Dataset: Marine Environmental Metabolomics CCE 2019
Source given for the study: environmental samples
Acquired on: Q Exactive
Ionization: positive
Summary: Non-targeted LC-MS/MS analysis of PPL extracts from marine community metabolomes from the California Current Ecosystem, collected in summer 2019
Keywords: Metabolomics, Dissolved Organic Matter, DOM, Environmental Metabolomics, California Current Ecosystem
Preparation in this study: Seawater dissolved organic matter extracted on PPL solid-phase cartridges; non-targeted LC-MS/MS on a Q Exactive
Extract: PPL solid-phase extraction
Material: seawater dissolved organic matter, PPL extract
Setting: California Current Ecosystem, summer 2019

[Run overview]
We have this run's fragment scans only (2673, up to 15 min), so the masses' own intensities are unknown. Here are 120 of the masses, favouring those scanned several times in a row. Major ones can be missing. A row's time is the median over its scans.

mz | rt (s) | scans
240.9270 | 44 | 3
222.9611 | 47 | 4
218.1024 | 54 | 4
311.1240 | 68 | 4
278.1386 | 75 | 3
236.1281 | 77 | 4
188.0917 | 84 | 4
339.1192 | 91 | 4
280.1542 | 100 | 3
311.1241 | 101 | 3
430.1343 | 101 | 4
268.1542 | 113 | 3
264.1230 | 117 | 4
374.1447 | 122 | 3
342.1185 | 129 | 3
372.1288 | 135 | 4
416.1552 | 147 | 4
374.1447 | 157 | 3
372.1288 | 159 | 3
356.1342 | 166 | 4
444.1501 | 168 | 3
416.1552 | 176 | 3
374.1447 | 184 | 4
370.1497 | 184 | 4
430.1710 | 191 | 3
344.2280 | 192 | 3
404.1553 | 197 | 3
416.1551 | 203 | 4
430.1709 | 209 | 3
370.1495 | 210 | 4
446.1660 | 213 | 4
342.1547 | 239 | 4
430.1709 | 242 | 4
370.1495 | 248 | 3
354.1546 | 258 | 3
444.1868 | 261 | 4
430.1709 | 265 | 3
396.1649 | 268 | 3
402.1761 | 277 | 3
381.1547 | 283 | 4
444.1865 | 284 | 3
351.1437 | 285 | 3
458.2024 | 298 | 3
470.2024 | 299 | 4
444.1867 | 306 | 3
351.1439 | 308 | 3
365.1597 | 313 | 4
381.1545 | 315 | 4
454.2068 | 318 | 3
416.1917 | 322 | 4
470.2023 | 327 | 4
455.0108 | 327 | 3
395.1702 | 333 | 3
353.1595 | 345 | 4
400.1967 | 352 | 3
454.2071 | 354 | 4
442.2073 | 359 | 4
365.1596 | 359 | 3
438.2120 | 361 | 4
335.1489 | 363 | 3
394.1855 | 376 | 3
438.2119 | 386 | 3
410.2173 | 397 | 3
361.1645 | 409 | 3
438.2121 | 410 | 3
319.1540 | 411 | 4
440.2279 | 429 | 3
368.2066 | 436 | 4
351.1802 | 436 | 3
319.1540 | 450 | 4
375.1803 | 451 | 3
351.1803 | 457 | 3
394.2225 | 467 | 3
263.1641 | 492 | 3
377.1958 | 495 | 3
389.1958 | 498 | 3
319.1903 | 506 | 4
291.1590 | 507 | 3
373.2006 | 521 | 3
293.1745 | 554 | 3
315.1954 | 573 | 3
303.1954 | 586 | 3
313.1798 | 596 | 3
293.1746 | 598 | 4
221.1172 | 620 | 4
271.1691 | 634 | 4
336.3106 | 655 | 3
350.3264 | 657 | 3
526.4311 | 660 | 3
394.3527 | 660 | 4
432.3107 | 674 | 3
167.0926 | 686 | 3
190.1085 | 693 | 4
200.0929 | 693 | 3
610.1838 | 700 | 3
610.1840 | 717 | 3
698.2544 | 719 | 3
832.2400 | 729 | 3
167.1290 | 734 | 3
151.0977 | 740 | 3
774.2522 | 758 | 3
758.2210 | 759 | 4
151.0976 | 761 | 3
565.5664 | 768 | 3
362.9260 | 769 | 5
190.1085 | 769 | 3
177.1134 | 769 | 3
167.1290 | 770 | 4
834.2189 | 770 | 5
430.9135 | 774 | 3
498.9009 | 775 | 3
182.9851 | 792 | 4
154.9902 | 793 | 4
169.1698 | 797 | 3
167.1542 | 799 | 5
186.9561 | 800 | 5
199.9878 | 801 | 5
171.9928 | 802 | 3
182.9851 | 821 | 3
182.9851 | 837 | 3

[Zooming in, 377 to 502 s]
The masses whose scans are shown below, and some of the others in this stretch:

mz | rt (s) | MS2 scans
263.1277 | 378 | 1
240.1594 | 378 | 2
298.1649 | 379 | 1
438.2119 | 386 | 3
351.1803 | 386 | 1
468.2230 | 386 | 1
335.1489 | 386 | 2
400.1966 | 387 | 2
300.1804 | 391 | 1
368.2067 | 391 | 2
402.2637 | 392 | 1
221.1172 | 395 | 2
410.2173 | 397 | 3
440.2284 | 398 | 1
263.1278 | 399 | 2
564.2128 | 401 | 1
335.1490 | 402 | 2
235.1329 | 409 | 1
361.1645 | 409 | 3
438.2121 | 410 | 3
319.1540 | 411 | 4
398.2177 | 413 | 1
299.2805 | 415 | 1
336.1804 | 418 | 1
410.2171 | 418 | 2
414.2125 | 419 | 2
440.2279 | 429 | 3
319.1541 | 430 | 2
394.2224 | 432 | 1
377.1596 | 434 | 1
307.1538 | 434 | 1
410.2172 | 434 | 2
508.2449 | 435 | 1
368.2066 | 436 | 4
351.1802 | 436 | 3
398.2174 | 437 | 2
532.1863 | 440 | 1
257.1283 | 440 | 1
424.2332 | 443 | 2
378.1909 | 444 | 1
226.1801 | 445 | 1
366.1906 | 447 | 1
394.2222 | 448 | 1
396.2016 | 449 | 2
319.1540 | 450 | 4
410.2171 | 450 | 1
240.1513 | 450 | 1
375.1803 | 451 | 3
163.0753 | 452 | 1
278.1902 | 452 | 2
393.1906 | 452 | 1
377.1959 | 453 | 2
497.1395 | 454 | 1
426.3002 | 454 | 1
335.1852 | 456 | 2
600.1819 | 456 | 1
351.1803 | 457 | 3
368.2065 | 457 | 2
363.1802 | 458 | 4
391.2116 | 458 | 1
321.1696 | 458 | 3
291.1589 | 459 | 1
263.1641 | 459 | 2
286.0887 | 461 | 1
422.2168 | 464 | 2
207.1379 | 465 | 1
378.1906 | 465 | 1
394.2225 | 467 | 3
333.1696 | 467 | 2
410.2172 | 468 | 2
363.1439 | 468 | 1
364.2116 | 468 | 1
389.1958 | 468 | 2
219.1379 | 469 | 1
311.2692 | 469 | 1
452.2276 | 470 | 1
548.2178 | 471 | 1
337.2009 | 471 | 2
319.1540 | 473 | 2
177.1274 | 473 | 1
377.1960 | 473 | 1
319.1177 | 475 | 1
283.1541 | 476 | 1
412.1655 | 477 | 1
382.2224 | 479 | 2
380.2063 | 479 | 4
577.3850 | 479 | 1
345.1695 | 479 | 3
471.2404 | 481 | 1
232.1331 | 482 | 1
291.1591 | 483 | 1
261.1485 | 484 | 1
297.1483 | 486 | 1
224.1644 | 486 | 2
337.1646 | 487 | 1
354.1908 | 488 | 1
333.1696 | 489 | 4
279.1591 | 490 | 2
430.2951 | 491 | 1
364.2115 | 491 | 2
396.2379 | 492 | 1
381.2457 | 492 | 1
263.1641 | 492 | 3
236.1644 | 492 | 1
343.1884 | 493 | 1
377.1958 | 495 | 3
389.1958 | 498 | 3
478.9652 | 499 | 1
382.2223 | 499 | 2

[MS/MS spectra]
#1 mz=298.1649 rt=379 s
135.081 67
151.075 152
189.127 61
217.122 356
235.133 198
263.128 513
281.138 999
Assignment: C15H24NO5+; most likely C15H20O5 as [M+NH4]+. No structure assigned.
Assigned peaks: 281.138 C15H21O5+ (NH3 lost); 263.128 C15H19O4+ (H2O + NH3 lost); 235.133 C14H19O3+ (CH5NO2 lost); 217.122 C14H17O2+; 189.127 C13H17O+; 151.075 C9H11O2+; 135.081 C9H11O+

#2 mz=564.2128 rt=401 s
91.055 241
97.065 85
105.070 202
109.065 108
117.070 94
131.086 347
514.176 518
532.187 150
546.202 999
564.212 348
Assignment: Fragments with one fitting formula: 131.086 C10H11+, 117.070 C9H9+, 109.065 C7H9O+, 105.070 C8H9+, 97.065 C6H9O+, 91.055 C7H7+. Often a marker: 91.055 (benzyl or tropylium); isomers are possible.

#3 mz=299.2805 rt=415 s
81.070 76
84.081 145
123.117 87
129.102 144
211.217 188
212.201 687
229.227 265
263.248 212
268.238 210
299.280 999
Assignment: Neutral losses: CH5N to 268.238. Fragments with one fitting formula: 129.102 C6H13N2O+, 84.081 C5H10N+, 81.070 C6H9+. Often a marker: 84.081 (lysine or pipecolate immonium); isomers are possible.

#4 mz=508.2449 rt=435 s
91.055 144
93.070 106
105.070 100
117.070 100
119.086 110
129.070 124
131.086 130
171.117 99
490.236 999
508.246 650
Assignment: Neutral losses: H2O to 490.236. Fragments with one fitting formula: 131.086 C10H11+, 129.070 C10H9+, 119.086 C9H11+, 117.070 C9H9+, 105.070 C8H9+, 93.070 C7H9+, 91.055 C7H7+. Ranked ion formulas (unconfirmed): C28H34N3O6+ 0.18.

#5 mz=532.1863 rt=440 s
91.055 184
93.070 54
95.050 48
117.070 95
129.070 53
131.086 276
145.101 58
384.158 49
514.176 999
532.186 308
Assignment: Fragments with one fitting formula: 131.086 C10H11+, 129.070 C10H9+, 117.070 C9H9+, 93.070 C7H9+, 91.055 C7H7+. Often a marker: 91.055 (benzyl or tropylium); isomers are possible. Ranked ion formulas (unconfirmed): C25H36Cl2NO7+ 0.11; C29H32ClNNaO5+ 0.09.

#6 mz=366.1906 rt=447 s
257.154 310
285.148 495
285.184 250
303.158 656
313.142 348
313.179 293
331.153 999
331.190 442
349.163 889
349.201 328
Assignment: Best ion formula, uncertain: C19H28NO6+. Another ion of the same compound would help confirm this.

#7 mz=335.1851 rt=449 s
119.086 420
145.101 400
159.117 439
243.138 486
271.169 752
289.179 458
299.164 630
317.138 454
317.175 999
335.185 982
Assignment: Ion formula C19H27O5+; adduct and structure open.
Assigned peaks: 335.185 precursor; 299.164 C19H23O3+ (2 H2O lost); 243.138 C16H19O2+ (C3H8O3 lost); 159.117 C12H15+; 119.086 C9H11+

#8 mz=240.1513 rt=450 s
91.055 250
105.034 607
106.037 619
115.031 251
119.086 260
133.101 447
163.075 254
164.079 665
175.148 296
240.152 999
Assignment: Fragments with one fitting formula: 119.086 C9H11+, 91.055 C7H7+. Often a marker: 91.055 (benzyl or tropylium); isomers are possible.

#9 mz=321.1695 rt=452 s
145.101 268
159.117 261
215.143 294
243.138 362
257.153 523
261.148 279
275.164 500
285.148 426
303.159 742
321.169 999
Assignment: C18H25O5+; most likely C18H24O5 as [M+H]+. No structure assigned.
Assigned peaks: 321.169 precursor; 243.138 C16H19O2+ (C2H6O3 lost); 215.143 C15H19O+; 159.117 C12H15+

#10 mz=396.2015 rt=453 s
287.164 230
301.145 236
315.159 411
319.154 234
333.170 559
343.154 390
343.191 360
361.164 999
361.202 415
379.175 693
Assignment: C20H30NO7+; most likely C20H26O7 as [M+NH4]+. No structure assigned.
Assigned peaks: 379.175 C20H27O7+ (NH3 lost); 333.170 C19H25O5+ (CH5NO2 lost); 319.154 C18H23O5+ (C2H7NO2 lost); 315.159 C19H23O4+; 301.145 C18H21O4+; 287.164 C18H23O3+

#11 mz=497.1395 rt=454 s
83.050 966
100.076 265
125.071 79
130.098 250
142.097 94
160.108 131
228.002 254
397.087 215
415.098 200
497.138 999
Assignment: Fragments with one fitting formula: 160.108 C6H14N3O2+, 130.098 C5H12N3O+, 125.071 C6H9N2O+, 100.076 C5H10NO+, 83.050 C5H7O+.

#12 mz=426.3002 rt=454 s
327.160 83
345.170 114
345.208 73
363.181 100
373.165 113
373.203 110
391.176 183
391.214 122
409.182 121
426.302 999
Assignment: Best ion formula, uncertain: C27H40NO3+. A better scan would help confirm this.

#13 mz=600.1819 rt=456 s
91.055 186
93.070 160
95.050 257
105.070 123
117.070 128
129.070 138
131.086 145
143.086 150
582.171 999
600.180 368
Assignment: Formula only (level 4): C27H24F3N7O6, [M+H]+.
Assigned peaks: 600.180 precursor; 582.171 C27H23F3N7O5+ (H2O lost); 131.086 C10H11+; 129.070 C10H9+; 117.070 C9H9+

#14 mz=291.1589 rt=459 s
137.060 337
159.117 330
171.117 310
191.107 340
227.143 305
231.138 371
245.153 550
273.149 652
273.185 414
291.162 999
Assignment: Neutral losses: H2O to 273.149, CH2O2 to 245.153, C2H4O2 to 231.138, C5H8O4 to 159.117.

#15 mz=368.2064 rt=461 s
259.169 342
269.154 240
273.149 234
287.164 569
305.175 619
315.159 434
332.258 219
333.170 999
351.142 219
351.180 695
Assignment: C19H30NO6+; most likely C19H26O6 as [M+NH4]+. No structure assigned.
Assigned peaks: 315.159 C19H23O4+ (2 H2O + NH3 lost); 305.175 C18H25O4+ (CH5NO2 lost); 287.164 C18H23O3+; 273.149 C17H21O3+; 269.154 C18H21O2+

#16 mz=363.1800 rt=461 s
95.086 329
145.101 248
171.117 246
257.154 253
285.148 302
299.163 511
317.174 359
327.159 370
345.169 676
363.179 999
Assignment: Fragments with one fitting formula: 171.117 C13H15+, 95.086 C7H11+.

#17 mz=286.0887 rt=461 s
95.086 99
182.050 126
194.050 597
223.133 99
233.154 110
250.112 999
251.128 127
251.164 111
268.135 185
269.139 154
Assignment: Best ion formula, uncertain: C11H17ClN5S+. A better scan would help confirm this.
Assigned peaks: 250.112 C11H16N5S+ (HCl lost); 194.050 C7H8N5S+ (C4H9Cl lost); 182.050 C6H8N5S+; 95.086 C7H11+

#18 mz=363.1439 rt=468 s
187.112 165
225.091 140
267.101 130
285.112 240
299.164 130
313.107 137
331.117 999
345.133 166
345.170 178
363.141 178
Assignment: C19H23O7+; most likely C19H22O7 as [M+H]+. No structure assigned.

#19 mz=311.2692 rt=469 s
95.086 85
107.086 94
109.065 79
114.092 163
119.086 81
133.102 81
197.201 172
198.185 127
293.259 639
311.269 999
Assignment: C18H35N2O2+; most likely C18H34N2O2 as [M+H]+. No structure assigned.
Possible structures for C18H34N2O2 [M+H]+ (probability): 1,8-diazacycloicosane-2,9-dione, O=C1CCCCCCCCCCCNC(=O)CCCCCN1 22%; other 78%
Assigned peaks: 311.269 precursor; 293.259 C18H33N2O+ (H2O lost); 198.185 C12H24NO+; 197.201 C12H25N2+; 119.086 C9H11+; 114.092 C6H12NO+; 109.065 C7H9O+; 107.086 C8H11+; 95.086 C7H11+

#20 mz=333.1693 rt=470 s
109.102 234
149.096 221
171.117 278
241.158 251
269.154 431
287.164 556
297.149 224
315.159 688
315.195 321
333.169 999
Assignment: Ion formula C19H25O5+; adduct and structure open.
Assigned peaks: 333.169 precursor; 297.149 C19H21O3+ (2 H2O lost); 287.164 C18H23O3+ (CH2O2 lost); 269.154 C18H21O2+ (CH2O2 + H2O lost); 171.117 C13H15+; 149.096 C10H13O+; 109.102 C8H13+

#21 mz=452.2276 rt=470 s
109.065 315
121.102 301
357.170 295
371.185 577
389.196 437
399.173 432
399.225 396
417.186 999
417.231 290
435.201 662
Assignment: C23H34NO8+; most likely C23H30O8 as [M+NH4]+. No structure assigned.
Assigned peaks: 357.170 C21H25O5+; 121.102 C9H13+; 109.065 C7H9O+

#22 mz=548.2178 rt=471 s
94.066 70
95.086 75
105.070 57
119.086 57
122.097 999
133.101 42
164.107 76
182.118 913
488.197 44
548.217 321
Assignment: Fragments with one fitting formula: 164.107 C10H14NO+, 122.097 C8H12N+, 119.086 C9H11+, 105.070 C8H9+, 95.086 C7H11+, 94.066 C6H8N+.

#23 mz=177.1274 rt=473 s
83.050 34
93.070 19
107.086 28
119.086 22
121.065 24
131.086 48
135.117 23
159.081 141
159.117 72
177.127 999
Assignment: Ion formula C12H17O+; adduct and structure open.
Assigned peaks: 177.127 precursor; 159.117 C12H15+ (H2O lost); 135.117 C10H15+ (C2H2O lost); 131.086 C10H11+ (C2H6O lost); 121.065 C8H9O+ (C4H8 lost); 119.086 C9H11+ (C3H6O lost); 107.086 C8H11+ (C4H6O lost); 93.070 C7H9+ (C5H8O lost); 83.050 C5H7O+ (C7H10 lost)

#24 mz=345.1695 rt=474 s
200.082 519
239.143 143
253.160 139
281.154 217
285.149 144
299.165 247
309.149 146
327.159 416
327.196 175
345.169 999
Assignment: Ion formula C20H25O5+; adduct and structure open.
Assigned peaks: 345.169 precursor; 327.159 C20H23O4+ (H2O lost); 309.149 C20H21O3+ (2 H2O lost); 299.165 C19H23O3+ (CH2O2 lost); 285.149 C18H21O3+ (C2H4O2 lost); 281.154 C19H21O2+ (CH2O2 + H2O lost); 253.160 C18H21O+ (C2H4O4 lost); 239.143 C17H19O+

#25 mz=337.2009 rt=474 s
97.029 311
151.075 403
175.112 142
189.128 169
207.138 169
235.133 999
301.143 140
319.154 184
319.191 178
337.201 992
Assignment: C19H29O5+; most likely C19H28O5 as [M+H]+. No structure assigned.
Assigned peaks: 337.201 precursor; 319.191 C19H27O4+ (H2O lost); 235.133 C14H19O3+; 207.138 C13H19O2+; 189.128 C13H17O+; 175.112 C12H15O+; 151.075 C9H11O2+; 97.029 C5H5O2+

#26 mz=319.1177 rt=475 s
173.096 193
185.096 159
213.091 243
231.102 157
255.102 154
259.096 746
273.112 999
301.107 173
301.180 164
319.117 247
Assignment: C17H19O6+; most likely C17H18O6 as [M+H]+. No structure assigned.
Assigned peaks: 319.117 precursor; 301.107 C17H17O5+ (H2O lost); 273.112 C16H17O4+ (CH2O2 lost); 259.096 C15H15O4+ (C2H4O2 lost); 255.102 C16H15O3+ (CH2O2 + H2O lost); 231.102 C14H15O3+ (C3H4O3 lost); 213.091 C14H13O2+; 185.096 C13H13O+; 173.096 C12H13O+

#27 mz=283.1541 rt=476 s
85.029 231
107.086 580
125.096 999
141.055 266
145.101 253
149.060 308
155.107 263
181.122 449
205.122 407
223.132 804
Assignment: C15H23O5+; most likely C15H22O5 as [M+H]+. No structure assigned.
Assigned peaks: 205.122 C13H17O2+ (C2H6O3 lost); 181.122 C11H17O2+; 155.107 C9H15O2+; 149.060 C9H9O2+; 141.055 C7H9O3+; 125.096 C8H13O+; 107.086 C8H11+; 85.029 C4H5O2+

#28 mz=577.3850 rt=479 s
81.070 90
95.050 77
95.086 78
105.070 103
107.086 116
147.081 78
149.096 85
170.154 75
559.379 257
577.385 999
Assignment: Best ion formula, uncertain: C32H53N2O7+. Another ion of the same compound would help confirm this.
Assigned peaks: 577.385 precursor; 170.154 C10H20NO+; 149.096 C10H13O+; 147.081 C10H11O+; 107.086 C8H11+; 105.070 C8H9+; 95.086 C7H11+; 95.050 C6H7O+; 81.070 C6H9+

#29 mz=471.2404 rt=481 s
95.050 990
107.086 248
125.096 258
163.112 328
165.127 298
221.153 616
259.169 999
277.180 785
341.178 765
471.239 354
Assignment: Fragments with one fitting formula: 125.096 C8H13O+, 107.086 C8H11+, 95.050 C6H7O+.

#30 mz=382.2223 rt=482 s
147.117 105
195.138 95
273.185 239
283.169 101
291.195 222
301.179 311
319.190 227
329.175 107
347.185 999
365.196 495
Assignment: C20H32NO6+; most likely C20H28O6 as [M+NH4]+. No structure assigned.

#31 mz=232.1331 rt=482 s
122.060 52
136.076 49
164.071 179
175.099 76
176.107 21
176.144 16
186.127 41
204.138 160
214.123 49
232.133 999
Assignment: Ion formula C14H18NO2+; adduct and structure open.
Assigned peaks: 232.133 precursor; 214.123 C14H16NO+ (H2O lost); 204.138 C13H18NO+ (CO lost); 176.144 C12H18N+ (C2O2 lost); 176.107 C11H14NO+ (C3H4O lost); 175.099 C11H13NO+•; 164.071 C9H10NO2+ (C5H8 lost); 136.076 C8H10NO+ (C6H8O lost); 122.060 C7H8NO+

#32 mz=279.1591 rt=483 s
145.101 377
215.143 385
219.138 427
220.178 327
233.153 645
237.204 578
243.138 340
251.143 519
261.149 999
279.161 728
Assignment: C16H23O4+; most likely C16H22O4 as [M+H]+. No structure assigned.
Assigned peaks: 279.161 precursor; 261.149 C16H21O3+ (H2O lost); 243.138 C16H19O2+ (2 H2O lost); 215.143 C15H19O+ (CH2O2 + H2O lost)

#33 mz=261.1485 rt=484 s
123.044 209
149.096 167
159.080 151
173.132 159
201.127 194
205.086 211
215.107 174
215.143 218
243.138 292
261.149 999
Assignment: Ion formula C16H21O3+; adduct and structure open.
Assigned peaks: 261.149 precursor; 215.143 C15H19O+ (CH2O2 lost); 215.107 C14H15O2+ (C2H6O lost); 205.086 C12H13O3+ (C4H8 lost); 201.127 C14H17O+ (C2H4O2 lost); 173.132 C13H17+ (C3H4O3 lost); 159.080 C11H11O+; 149.096 C10H13O+; 123.044 C7H7O2+

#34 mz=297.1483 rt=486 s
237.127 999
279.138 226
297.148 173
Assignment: C19H21O3+; most likely C19H20O3 as [M+H]+. No structure assigned.
Assigned peaks: 297.148 precursor; 237.127 C17H17O+ (C2H4O2 lost)

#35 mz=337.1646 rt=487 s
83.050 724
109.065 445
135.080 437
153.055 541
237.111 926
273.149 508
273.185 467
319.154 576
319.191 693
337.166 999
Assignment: Ion formula C18H25O6+; adduct and structure open.
Assigned peaks: 337.166 precursor; 319.154 C18H23O5+ (H2O lost); 273.149 C17H21O3+ (CH2O2 + H2O lost); 153.055 C8H9O3+; 135.080 C9H11O+; 109.065 C7H9O+; 83.050 C5H7O+

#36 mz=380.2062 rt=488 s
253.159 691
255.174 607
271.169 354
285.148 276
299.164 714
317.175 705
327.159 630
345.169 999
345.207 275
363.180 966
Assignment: C20H30NO6+; most likely C20H26O6 as [M+NH4]+. No structure assigned.

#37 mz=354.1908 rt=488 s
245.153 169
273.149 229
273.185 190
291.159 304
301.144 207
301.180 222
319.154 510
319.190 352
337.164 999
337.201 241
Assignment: C18H28NO6+; most likely C18H24O6 as [M+NH4]+. No structure assigned.
Assigned peaks: 319.154 C18H23O5+ (H2O + NH3 lost); 301.144 C18H21O4+ (2 H2O + NH3 lost); 291.159 C17H23O4+ (CH5NO2 lost); 273.149 C17H21O3+

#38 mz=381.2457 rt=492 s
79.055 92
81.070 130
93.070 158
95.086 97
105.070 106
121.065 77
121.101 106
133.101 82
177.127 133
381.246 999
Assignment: Fragments with one fitting formula: 121.101 C9H13+, 121.065 C8H9O+, 105.070 C8H9+, 95.086 C7H11+, 93.070 C7H9+, 81.070 C6H9+, 79.055 C6H7+.

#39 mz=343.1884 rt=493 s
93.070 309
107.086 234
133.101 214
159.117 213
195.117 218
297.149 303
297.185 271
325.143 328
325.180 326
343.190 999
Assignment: Best ion formula, uncertain: C21H27O4+.
Assigned peaks: 343.190 precursor; 325.180 C21H25O3+ (H2O lost); 297.185 C20H25O2+ (CH2O2 lost); 297.149 C19H21O3+ (C2H6O lost); 195.117 C15H15+; 159.117 C12H15+; 107.086 C8H11+; 93.070 C7H9+

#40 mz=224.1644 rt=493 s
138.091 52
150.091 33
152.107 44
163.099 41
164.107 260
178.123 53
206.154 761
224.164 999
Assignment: C13H22NO2+; most likely C13H21NO2 as [M+H]+. No structure assigned.
Assigned peaks: 224.164 precursor; 206.154 C13H20NO+ (H2O lost); 178.123 C11H16NO+ (C2H6O lost); 164.107 C10H14NO+ (C3H8O lost); 152.107 C9H14NO+ (C4H8O lost); 150.091 C9H12NO+ (C4H10O lost); 138.091 C8H12NO+ (C5H10O lost)

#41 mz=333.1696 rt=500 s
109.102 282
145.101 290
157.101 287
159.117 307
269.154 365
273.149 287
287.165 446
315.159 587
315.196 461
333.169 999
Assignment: Ion formula C19H25O5+; adduct and structure open.
Assigned peaks: 333.169 precursor; 315.159 C19H23O4+ (H2O lost); 287.165 C18H23O3+ (CH2O2 lost); 273.149 C17H21O3+ (C2H4O2 lost); 269.154 C18H21O2+ (CH2O2 + H2O lost); 159.117 C12H15+; 109.102 C8H13+

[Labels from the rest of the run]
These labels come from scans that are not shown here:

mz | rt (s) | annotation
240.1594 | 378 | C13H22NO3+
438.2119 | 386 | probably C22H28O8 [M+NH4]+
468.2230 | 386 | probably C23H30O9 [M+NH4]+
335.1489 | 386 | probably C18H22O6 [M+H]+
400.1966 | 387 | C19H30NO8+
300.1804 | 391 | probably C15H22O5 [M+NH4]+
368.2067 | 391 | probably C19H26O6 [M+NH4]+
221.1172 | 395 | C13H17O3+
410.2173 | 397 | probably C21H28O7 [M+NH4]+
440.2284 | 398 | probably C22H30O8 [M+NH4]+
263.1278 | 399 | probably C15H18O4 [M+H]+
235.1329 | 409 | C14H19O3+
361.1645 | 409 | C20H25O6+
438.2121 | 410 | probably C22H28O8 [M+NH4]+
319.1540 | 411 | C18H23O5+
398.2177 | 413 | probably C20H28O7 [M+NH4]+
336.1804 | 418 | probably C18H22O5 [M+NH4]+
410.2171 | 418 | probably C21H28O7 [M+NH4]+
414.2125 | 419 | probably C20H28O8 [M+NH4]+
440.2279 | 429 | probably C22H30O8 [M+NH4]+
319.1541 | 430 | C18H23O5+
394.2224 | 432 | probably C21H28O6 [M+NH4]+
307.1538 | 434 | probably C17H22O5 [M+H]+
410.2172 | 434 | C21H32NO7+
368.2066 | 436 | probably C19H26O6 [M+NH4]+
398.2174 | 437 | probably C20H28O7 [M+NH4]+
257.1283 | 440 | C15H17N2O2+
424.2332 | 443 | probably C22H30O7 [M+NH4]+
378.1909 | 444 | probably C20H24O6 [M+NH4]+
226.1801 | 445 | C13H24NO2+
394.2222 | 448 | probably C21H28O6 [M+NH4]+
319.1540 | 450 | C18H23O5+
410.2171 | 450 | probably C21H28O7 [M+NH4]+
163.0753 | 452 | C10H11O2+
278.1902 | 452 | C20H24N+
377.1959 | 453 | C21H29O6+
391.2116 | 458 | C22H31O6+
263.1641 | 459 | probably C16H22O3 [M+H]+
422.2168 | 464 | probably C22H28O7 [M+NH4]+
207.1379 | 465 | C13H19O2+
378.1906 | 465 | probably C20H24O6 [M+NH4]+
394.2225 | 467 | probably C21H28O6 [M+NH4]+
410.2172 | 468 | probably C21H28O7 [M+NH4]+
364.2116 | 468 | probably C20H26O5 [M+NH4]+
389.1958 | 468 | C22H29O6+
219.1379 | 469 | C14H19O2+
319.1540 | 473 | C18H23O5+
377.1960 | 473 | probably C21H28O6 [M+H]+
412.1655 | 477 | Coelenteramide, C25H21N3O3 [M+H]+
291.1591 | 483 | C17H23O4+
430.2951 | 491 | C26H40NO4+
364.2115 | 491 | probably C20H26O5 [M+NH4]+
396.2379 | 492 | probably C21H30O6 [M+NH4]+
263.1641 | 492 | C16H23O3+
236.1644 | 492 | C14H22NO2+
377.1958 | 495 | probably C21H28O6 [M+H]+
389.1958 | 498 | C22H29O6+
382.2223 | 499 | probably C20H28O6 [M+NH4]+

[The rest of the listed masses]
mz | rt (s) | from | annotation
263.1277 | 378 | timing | probably [M+H-H2O]+ of the molecule that gives 298.1649 (C15H20O5)
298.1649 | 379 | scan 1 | probably C15H20O5 [M+NH4]+
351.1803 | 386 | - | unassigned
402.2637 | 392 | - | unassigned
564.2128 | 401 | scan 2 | unassigned
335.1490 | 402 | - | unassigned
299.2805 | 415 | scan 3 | unassigned
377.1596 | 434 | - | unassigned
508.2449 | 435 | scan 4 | unassigned
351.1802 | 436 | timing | probably [M+H]+ of the molecule that gives 368.2066 (C19H26O6)
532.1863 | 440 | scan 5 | unassigned
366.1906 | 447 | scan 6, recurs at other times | tentatively C19H28NO6+ (perhaps background, or a peak's tail)
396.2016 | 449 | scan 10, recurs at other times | probably C20H26O7 [M+NH4]+ (perhaps background, or a peak's tail)
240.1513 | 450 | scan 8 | unassigned
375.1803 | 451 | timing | probably [M+H-H2O]+ of the molecule that gives 410.2171 (C21H28O7)
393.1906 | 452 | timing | probably [M+H]+ of the molecule that gives 410.2171 (C21H28O7)
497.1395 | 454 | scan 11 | unassigned
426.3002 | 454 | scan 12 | tentatively C27H40NO3+
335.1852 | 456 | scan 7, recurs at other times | C19H27O5+ (perhaps background, or a peak's tail)
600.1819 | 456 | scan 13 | probably C27H24F3N7O6 [M+H]+
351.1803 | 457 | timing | probably [M+H]+ of the molecule that gives 368.2065 (C19H26O6)
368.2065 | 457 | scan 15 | probably C19H26O6 [M+NH4]+
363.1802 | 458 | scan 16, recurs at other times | unassigned (perhaps background, or a peak's tail)
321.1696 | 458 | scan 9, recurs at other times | probably C18H24O5 [M+H]+ (perhaps background, or a peak's tail)
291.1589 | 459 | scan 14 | unassigned
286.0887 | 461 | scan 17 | tentatively C11H17ClN5S+
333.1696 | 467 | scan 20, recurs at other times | C19H25O5+ (perhaps background, or a peak's tail)
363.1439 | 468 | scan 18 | probably C19H22O7 [M+H]+
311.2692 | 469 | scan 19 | probably C18H34N2O2 [M+H]+
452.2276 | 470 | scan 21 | probably C23H30O8 [M+NH4]+
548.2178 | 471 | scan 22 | unassigned
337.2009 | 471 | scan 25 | probably C19H28O5 [M+H]+
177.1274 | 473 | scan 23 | C12H17O+
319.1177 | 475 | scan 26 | probably C17H18O6 [M+H]+
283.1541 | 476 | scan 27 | probably C15H22O5 [M+H]+
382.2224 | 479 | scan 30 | probably C20H28O6 [M+NH4]+
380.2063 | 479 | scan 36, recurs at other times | probably C20H26O6 [M+NH4]+ (perhaps background, or a peak's tail)
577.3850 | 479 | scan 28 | tentatively C32H53N2O7+
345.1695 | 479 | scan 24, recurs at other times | C20H25O5+ (perhaps background, or a peak's tail)
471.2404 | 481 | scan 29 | unassigned
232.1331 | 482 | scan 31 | C14H18NO2+
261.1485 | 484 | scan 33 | C16H21O3+
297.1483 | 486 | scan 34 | probably C19H20O3 [M+H]+
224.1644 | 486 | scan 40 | probably C13H21NO2 [M+H]+
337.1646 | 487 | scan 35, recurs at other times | C18H25O6+ (perhaps background, or a peak's tail)
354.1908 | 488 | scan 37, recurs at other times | probably C18H24O6 [M+NH4]+ (perhaps background, or a peak's tail)
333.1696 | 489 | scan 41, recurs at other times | C19H25O5+ (perhaps background, or a peak's tail)
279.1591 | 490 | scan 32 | probably C16H22O4 [M+H]+
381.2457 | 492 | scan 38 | unassigned
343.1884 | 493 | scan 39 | tentatively C21H27O4+
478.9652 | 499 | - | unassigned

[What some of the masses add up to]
- At 379 s, 2 masses probably come from one molecule, C15H20O5: 298.1649 [M+NH4]+ and 263.1277 [M+H-H2O]+.
- At 436 s, 2 masses probably come from one molecule, C19H26O6: 368.2066 [M+NH4]+ and 351.1802 [M+H]+.
- At 450 s, 3 masses probably come from one molecule, C21H28O7: 410.2171 [M+NH4]+, 393.1906 [M+H]+ and 375.1803 [M+H-H2O]+.
- At 457 s, 2 masses probably come from one molecule, C19H26O6: 368.2065 [M+NH4]+ and 351.1803 [M+H]+.